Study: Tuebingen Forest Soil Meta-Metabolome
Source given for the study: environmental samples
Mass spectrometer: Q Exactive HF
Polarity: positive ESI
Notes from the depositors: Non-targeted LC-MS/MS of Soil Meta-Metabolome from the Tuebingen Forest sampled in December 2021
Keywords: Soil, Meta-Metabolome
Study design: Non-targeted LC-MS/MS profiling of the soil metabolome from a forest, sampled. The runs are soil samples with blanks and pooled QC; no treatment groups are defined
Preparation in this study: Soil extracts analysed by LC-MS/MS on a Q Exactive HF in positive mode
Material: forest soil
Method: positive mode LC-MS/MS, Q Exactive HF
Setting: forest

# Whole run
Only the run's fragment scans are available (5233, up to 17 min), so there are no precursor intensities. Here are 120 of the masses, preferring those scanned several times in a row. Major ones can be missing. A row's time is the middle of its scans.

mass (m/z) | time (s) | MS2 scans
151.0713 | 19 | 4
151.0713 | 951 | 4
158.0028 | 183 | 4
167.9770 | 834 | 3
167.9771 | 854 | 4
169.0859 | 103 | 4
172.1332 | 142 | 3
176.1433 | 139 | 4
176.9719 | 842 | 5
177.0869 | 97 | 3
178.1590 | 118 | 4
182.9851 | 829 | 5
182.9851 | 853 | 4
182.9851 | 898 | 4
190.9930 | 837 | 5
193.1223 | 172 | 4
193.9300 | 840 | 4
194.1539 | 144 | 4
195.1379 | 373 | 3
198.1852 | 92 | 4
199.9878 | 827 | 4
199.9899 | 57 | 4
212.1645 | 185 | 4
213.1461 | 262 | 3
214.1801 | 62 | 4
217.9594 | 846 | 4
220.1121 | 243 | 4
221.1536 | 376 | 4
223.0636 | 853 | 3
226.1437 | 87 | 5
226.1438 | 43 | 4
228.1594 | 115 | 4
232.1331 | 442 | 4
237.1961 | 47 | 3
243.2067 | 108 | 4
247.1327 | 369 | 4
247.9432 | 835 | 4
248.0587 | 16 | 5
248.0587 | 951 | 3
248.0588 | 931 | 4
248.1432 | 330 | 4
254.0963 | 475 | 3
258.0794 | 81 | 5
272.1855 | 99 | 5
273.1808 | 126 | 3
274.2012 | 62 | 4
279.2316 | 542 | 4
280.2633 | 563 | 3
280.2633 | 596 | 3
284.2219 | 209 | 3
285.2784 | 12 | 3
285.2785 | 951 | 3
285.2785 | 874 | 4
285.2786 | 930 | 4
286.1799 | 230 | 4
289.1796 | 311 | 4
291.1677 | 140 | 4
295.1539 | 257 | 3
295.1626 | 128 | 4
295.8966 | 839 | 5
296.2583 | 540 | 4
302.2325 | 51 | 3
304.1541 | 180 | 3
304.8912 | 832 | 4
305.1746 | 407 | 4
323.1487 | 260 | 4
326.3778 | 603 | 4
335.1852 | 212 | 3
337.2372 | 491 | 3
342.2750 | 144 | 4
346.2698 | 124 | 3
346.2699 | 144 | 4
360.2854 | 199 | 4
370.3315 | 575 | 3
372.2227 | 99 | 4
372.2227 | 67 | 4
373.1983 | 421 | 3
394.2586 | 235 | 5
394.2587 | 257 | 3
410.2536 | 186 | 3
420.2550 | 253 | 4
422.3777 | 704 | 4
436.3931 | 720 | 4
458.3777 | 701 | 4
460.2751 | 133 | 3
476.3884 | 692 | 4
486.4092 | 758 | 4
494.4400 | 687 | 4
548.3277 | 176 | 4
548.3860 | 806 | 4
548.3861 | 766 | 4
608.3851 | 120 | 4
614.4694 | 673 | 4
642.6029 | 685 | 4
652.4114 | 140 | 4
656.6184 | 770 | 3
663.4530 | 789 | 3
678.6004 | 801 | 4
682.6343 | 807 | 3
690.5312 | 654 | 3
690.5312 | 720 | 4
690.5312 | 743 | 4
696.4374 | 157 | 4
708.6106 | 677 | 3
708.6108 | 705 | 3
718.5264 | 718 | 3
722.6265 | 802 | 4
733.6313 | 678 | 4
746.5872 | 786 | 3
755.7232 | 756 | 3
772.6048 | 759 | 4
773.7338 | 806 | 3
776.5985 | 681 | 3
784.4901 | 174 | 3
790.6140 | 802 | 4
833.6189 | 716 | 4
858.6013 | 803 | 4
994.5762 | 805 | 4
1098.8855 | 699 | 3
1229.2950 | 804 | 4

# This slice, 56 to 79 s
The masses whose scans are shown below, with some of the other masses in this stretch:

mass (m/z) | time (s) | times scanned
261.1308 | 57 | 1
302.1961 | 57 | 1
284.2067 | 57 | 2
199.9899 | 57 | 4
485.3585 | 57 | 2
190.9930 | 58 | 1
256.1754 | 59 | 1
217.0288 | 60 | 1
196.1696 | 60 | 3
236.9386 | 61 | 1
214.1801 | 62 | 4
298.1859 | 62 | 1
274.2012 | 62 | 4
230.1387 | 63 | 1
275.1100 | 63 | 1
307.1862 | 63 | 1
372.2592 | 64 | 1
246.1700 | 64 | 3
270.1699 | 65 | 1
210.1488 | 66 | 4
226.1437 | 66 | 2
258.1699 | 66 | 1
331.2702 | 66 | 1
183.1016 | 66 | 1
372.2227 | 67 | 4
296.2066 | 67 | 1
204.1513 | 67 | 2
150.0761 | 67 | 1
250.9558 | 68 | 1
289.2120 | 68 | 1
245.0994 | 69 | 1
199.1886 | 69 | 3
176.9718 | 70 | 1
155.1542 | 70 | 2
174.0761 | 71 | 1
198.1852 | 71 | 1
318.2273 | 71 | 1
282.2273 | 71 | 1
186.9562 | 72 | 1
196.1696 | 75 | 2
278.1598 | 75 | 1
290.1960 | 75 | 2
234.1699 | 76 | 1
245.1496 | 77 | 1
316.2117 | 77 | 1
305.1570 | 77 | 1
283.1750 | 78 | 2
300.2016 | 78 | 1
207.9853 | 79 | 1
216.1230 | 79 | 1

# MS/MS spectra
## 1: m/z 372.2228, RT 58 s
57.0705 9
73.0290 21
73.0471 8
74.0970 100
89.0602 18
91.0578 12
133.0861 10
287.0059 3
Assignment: Best ion formula, uncertain: C15H34NO9+.
Peak assignments:
- m/z 89.0602 C4H9O2+
- m/z 73.0290 C3H5O2+
- m/z 57.0705 C4H9+

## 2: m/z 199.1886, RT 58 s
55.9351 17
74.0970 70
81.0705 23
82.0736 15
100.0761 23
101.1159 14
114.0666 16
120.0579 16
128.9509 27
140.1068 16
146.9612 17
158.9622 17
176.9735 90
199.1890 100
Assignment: Best ion formula, uncertain: C12H24NO+. What was isolated is the M+1 isotope of that ion.

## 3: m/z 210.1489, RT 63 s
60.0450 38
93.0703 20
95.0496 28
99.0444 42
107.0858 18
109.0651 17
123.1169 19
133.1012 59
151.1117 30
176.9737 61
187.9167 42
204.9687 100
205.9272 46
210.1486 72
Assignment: Ion formula C12H20NO2+; adduct and structure open. A better scan would help confirm this.
Peak assignments:
- m/z 210.1486 C12H20NO2+ (precursor)
- m/z 151.1117 C10H15O+ loss of C2H5NO
- m/z 123.1169 C9H15+ loss of C3H5NO2
- m/z 109.0651 C7H9O+
- m/z 107.0858 C8H11+
- m/z 99.0444 C5H7O2+
- m/z 95.0496 C6H7O+
- m/z 93.0703 C7H9+
- m/z 60.0450 C2H6NO+

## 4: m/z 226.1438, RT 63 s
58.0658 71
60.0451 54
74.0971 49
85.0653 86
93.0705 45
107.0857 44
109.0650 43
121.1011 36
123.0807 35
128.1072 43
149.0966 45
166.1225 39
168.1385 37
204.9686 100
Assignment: Best ion formula, uncertain: C12H20NO3+.
Peak assignments:
- m/z 168.1385 C10H18NO+ loss of C2H2O2
- m/z 166.1225 C10H16NO+ loss of C2H4O2
- m/z 149.0966 C10H13O+ loss of C2H7NO2
- m/z 128.1072 C7H14NO+ loss of C5H6O2
- m/z 123.0807 C8H11O+
- m/z 109.0650 C7H9O+
- m/z 107.0857 C8H11+
- m/z 93.0705 C7H9+
- m/z 85.0653 C5H9O+
- m/z 74.0971 C4H12N+
- m/z 60.0451 C2H6NO+
- m/z 58.0658 C3H8N+

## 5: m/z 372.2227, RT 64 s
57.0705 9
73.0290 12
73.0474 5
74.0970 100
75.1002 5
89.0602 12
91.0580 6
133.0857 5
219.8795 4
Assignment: Best ion formula, uncertain: C15H34NO9+.
Peak assignments:
- m/z 89.0602 C4H9O2+
- m/z 73.0290 C3H5O2+
- m/z 57.0705 C4H9+

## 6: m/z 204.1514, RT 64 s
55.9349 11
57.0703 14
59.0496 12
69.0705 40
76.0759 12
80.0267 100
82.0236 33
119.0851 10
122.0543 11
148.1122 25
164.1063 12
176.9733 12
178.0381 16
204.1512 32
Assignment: By mass alone: 148.1122 C10H14N+, 57.0703 C4H9+.

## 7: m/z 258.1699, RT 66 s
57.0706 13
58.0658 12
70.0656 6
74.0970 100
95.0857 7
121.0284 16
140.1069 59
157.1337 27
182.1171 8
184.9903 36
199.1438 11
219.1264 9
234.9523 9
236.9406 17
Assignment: Ion C13H24NO4+, likely [M+H]+ of C13H23NO4; structure open.
Peak assignments:
- m/z 182.1171 C10H16NO2+ loss of C3H8O2
- m/z 140.1069 C8H14NO+
- m/z 121.0284 C7H5O2+
- m/z 95.0857 C7H11+
- m/z 74.0970 C4H12N+
- m/z 70.0656 C4H8N+
- m/z 58.0658 C3H8N+
- m/z 57.0706 C4H9+

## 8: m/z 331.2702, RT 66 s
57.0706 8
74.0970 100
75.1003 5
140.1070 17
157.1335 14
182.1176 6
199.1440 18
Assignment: By mass alone: 157.1335 C8H17N2O+, 140.1070 C8H14NO+, 74.0970 C4H12N+. Ranked ion formulas (unconfirmed): C16H35N4O3+ 0.39.

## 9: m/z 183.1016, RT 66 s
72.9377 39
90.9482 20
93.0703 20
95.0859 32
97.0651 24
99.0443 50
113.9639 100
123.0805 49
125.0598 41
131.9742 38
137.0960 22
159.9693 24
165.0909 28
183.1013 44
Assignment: Ion C10H15O3+, likely [M+H]+ of C10H14O3; structure open.
Peak assignments:
- m/z 183.1013 C10H15O3+ (precursor)
- m/z 165.0909 C10H13O2+ loss of H2O
- m/z 137.0960 C9H13O+ loss of CH2O2
- m/z 125.0598 C7H9O2+ loss of C3H6O
- m/z 123.0805 C8H11O+ loss of C2H4O2
- m/z 99.0443 C5H7O2+ loss of C5H8O
- m/z 97.0651 C6H9O+ loss of C4H6O2
- m/z 95.0859 C7H11+ loss of C3H4O3
- m/z 93.0703 C7H9+ loss of C3H6O3

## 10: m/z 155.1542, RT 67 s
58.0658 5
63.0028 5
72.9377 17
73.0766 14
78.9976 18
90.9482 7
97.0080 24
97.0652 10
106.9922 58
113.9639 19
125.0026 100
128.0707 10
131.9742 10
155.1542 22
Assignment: Best ion formula, uncertain: C9H19N2+. The call may need more than this one scan. Some main peaks are unassigned, so the spectrum may be mixed.

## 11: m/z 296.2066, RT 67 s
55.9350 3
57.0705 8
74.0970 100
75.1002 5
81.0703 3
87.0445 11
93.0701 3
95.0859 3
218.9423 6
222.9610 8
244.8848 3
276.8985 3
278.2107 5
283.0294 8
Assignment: Best ion formula, uncertain: C13H30NO6+.
Peak assignments:
- m/z 87.0445 C4H7O2+
- m/z 74.0970 C4H12N+
- m/z 57.0705 C4H9+

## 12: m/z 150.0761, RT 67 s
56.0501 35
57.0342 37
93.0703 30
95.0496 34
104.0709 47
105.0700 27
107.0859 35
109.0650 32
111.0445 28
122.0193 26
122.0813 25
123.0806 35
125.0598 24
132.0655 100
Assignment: Ion C5H12NO4+, likely [M+H]+ of C5H11NO4; structure open. Some main peaks are unassigned, so the spectrum may be mixed.

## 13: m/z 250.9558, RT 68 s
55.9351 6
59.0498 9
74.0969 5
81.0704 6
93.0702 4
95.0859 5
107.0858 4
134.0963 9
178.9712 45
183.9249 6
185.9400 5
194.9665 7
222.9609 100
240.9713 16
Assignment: Reads as inorganic or metal-containing ion.

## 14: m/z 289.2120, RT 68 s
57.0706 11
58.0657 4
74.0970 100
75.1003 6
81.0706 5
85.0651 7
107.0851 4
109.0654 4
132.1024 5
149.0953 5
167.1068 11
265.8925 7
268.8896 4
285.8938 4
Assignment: Ion formula C14H29N2O4+; adduct and structure open. Another ion of the same compound would help confirm this.
Peak assignments:
- m/z 132.1024 C6H14NO2+
- m/z 107.0851 C8H11+
- m/z 85.0651 C5H9O+
- m/z 81.0706 C6H9+
- m/z 74.0970 C4H12N+
- m/z 58.0657 C3H8N+
- m/z 57.0706 C4H9+

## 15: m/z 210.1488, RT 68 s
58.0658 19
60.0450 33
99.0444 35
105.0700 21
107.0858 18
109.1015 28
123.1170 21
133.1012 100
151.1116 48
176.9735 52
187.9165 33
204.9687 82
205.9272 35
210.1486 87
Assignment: Ion formula C12H20NO2+; adduct and structure open. A better scan would help confirm this.
Peak assignments:
- m/z 210.1486 C12H20NO2+ (precursor)
- m/z 151.1116 C10H15O+ loss of C2H5NO
- m/z 123.1170 C9H15+ loss of C3H5NO2
- m/z 109.1015 C8H13+
- m/z 107.0858 C8H11+
- m/z 105.0700 C8H9+
- m/z 99.0444 C5H7O2+
- m/z 60.0450 C2H6NO+
- m/z 58.0658 C3H8N+

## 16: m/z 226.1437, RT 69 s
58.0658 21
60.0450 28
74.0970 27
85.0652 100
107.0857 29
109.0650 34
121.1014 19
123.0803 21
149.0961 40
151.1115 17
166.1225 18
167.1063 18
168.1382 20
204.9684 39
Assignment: Best ion formula, uncertain: C12H20NO3+.
Peak assignments:
- m/z 168.1382 C10H18NO+ loss of C2H2O2
- m/z 167.1063 C10H15O2+ loss of C2H5NO
- m/z 166.1225 C10H16NO+ loss of C2H4O2
- m/z 151.1115 C10H15O+ loss of C2H5NO2
- m/z 149.0961 C10H13O+ loss of C2H7NO2
- m/z 123.0803 C8H11O+
- m/z 109.0650 C7H9O+
- m/z 107.0857 C8H11+
- m/z 85.0652 C5H9O+
- m/z 74.0970 C4H12N+
- m/z 60.0450 C2H6NO+
- m/z 58.0658 C3H8N+

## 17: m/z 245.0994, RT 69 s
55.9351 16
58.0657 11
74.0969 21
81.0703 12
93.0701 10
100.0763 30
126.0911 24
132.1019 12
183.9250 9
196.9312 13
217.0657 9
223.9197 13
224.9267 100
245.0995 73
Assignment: By mass alone: 126.0911 C7H12NO+, 93.0701 C7H9+, 81.0703 C6H9+, 74.0969 C4H12N+.

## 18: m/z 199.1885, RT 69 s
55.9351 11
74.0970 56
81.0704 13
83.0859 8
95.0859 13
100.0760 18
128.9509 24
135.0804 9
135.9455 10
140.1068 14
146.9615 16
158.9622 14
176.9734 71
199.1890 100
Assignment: Ion formula C12H24NO+; adduct and structure open. What was isolated is the M+1 isotope of that ion.

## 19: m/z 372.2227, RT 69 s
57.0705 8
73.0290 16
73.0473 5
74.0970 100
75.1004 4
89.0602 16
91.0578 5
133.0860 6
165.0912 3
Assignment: Best ion formula, uncertain: C15H34NO9+.
Peak assignments:
- m/z 89.0602 C4H9O2+
- m/z 73.0290 C3H5O2+
- m/z 57.0705 C4H9+

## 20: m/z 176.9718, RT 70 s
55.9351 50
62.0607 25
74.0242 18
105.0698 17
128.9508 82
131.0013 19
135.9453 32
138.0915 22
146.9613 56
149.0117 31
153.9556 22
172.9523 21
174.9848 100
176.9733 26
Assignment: Reads as iron adduct ion (FeC4H6N2ONa+).

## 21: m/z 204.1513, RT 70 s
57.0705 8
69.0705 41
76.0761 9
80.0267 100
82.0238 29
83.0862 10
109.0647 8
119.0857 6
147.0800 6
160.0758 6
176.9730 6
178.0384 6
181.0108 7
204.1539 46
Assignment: By mass alone: 119.0857 C9H11+.

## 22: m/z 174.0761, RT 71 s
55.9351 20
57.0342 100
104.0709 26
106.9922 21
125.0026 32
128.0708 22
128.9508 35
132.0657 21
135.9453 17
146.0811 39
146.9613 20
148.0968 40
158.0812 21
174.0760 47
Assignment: Best ion formula, uncertain: C7H12NO4+.

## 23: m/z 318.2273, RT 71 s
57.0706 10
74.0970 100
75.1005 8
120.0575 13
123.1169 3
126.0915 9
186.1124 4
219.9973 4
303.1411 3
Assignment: Best ion formula, uncertain: C16H32NO5+. A better scan would help confirm this.
Peak assignments:
- m/z 126.0915 C7H12NO+
- m/z 120.0575 C8H8O+•
- m/z 74.0970 C4H12N+
- m/z 57.0706 C4H9+

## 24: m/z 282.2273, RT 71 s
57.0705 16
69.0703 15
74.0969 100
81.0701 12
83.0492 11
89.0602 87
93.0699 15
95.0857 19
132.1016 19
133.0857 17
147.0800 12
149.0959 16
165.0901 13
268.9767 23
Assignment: Best ion formula, uncertain: C13H32NO5+. Another ion of the same compound would help confirm this.
Peak assignments:
- m/z 149.0959 C10H13O+
- m/z 132.1016 C6H14NO2+
- m/z 95.0857 C7H11+
- m/z 93.0699 C7H9+
- m/z 89.0602 C4H9O2+
- m/z 83.0492 C5H7O+
- m/z 81.0701 C6H9+
- m/z 74.0969 C4H12N+
- m/z 69.0703 C5H9+
- m/z 57.0705 C4H9+

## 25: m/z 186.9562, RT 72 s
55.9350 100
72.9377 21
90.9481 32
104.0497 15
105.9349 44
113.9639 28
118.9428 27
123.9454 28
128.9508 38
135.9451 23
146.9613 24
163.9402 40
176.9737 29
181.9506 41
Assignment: Reads as inorganic or metal-containing ion.

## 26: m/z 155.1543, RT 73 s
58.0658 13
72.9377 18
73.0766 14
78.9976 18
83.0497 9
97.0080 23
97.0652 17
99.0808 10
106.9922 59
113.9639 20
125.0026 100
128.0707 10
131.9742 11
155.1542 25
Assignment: Best ion formula, uncertain: C9H19N2+. The call may need more than this one scan. Some main peaks are unassigned, so the spectrum may be mixed.

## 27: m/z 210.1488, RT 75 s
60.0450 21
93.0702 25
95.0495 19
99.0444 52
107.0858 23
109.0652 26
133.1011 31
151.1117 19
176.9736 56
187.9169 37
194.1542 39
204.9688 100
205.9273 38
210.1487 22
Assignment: Ion formula C12H20NO2+; adduct and structure open. A better scan would help confirm this.
Peak assignments:
- m/z 210.1487 C12H20NO2+ (precursor)
- m/z 151.1117 C10H15O+ loss of C2H5NO
- m/z 109.0652 C7H9O+
- m/z 107.0858 C8H11+
- m/z 99.0444 C5H7O2+
- m/z 95.0495 C6H7O+
- m/z 93.0702 C7H9+
- m/z 60.0450 C2H6NO+

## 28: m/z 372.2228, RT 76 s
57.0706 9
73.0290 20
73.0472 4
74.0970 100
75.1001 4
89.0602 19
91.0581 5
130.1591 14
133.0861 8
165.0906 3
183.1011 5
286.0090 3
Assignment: Best ion formula, uncertain: C15H34NO9+.
Peak assignments:
- m/z 183.1011 C10H15O3+
- m/z 89.0602 C4H9O2+
- m/z 73.0290 C3H5O2+
- m/z 57.0706 C4H9+

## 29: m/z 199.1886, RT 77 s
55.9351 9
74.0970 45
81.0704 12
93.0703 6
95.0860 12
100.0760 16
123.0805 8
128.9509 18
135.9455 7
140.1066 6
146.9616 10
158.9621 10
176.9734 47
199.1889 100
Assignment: Ion formula C12H24NO+; adduct and structure open. What was isolated is the M+1 isotope of that ion.

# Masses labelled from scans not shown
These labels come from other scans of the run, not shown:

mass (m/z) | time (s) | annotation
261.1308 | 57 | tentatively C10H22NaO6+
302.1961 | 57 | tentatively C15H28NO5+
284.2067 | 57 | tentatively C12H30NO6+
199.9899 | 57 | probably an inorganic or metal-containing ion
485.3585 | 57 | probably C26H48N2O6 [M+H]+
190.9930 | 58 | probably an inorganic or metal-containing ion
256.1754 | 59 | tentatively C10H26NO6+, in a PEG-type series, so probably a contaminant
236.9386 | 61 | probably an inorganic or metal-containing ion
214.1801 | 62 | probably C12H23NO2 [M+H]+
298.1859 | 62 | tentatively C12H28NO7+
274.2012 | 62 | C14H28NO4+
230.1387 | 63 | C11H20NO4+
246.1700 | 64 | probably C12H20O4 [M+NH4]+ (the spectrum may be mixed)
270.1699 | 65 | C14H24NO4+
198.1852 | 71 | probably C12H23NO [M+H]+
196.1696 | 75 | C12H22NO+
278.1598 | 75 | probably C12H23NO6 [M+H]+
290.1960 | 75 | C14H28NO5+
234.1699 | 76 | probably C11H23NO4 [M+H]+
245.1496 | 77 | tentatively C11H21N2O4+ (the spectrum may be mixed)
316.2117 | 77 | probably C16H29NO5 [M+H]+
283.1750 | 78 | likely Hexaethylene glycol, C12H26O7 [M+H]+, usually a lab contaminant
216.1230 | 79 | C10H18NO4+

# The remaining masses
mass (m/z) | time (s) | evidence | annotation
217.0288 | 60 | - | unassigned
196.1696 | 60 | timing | probably [M+H-H2O]+ of the molecule that gives 214.1801 (C12H23NO2)
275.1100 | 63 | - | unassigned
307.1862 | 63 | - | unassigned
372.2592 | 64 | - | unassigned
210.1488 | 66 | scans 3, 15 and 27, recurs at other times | probably C12H20NO2+ (perhaps background, or a peak's tail)
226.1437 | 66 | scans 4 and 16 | tentatively C12H20NO3+
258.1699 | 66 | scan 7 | probably C13H23NO4 [M+H]+
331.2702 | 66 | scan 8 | unassigned
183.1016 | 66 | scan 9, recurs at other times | probably C10H14O3 [M+H]+ (perhaps background, or a peak's tail)
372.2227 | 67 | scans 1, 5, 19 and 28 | tentatively C15H34NO9+
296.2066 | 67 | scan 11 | tentatively C13H30NO6+
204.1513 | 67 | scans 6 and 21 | unassigned
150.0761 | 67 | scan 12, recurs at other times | probably C5H11NO4 [M+H]+ (the spectrum may be mixed) (perhaps background, or a peak's tail)
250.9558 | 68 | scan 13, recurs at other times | probably an inorganic or metal-containing ion (perhaps background, or a peak's tail)
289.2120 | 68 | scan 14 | probably C14H29N2O4+
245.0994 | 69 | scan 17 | unassigned
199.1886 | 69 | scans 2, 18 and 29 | perhaps an isotope peak of C12H24NO+
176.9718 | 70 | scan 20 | probably an iron adduct ion
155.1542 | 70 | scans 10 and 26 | tentatively C9H19N2+ (the spectrum may be mixed)
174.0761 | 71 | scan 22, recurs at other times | tentatively C7H12NO4+ (perhaps background, or a peak's tail)
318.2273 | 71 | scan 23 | tentatively C16H32NO5+
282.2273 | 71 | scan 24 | tentatively C13H32NO5+
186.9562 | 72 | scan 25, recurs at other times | probably an inorganic or metal-containing ion (perhaps background, or a peak's tail)
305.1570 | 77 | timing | probably [M+Na]+ of the molecule that gives 283.1750 (likely Hexaethylene glycol), usually a lab contaminant
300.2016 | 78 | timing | probably [M+NH4]+ of the molecule that gives 283.1750 (likely Hexaethylene glycol), usually a lab contaminant
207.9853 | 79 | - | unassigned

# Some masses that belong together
- At 62 s, 2 masses probably come from one molecule, C12H23NO2: 214.1801 [M+H]+ and 196.1696 [M+H-H2O]+.
- At 78 s, 3 masses probably come from one molecule, likely Hexaethylene glycol (C12H26O7), usually a lab contaminant: 283.1750 [M+H]+, 305.1570 [M+Na]+ and 300.2016 [M+NH4]+.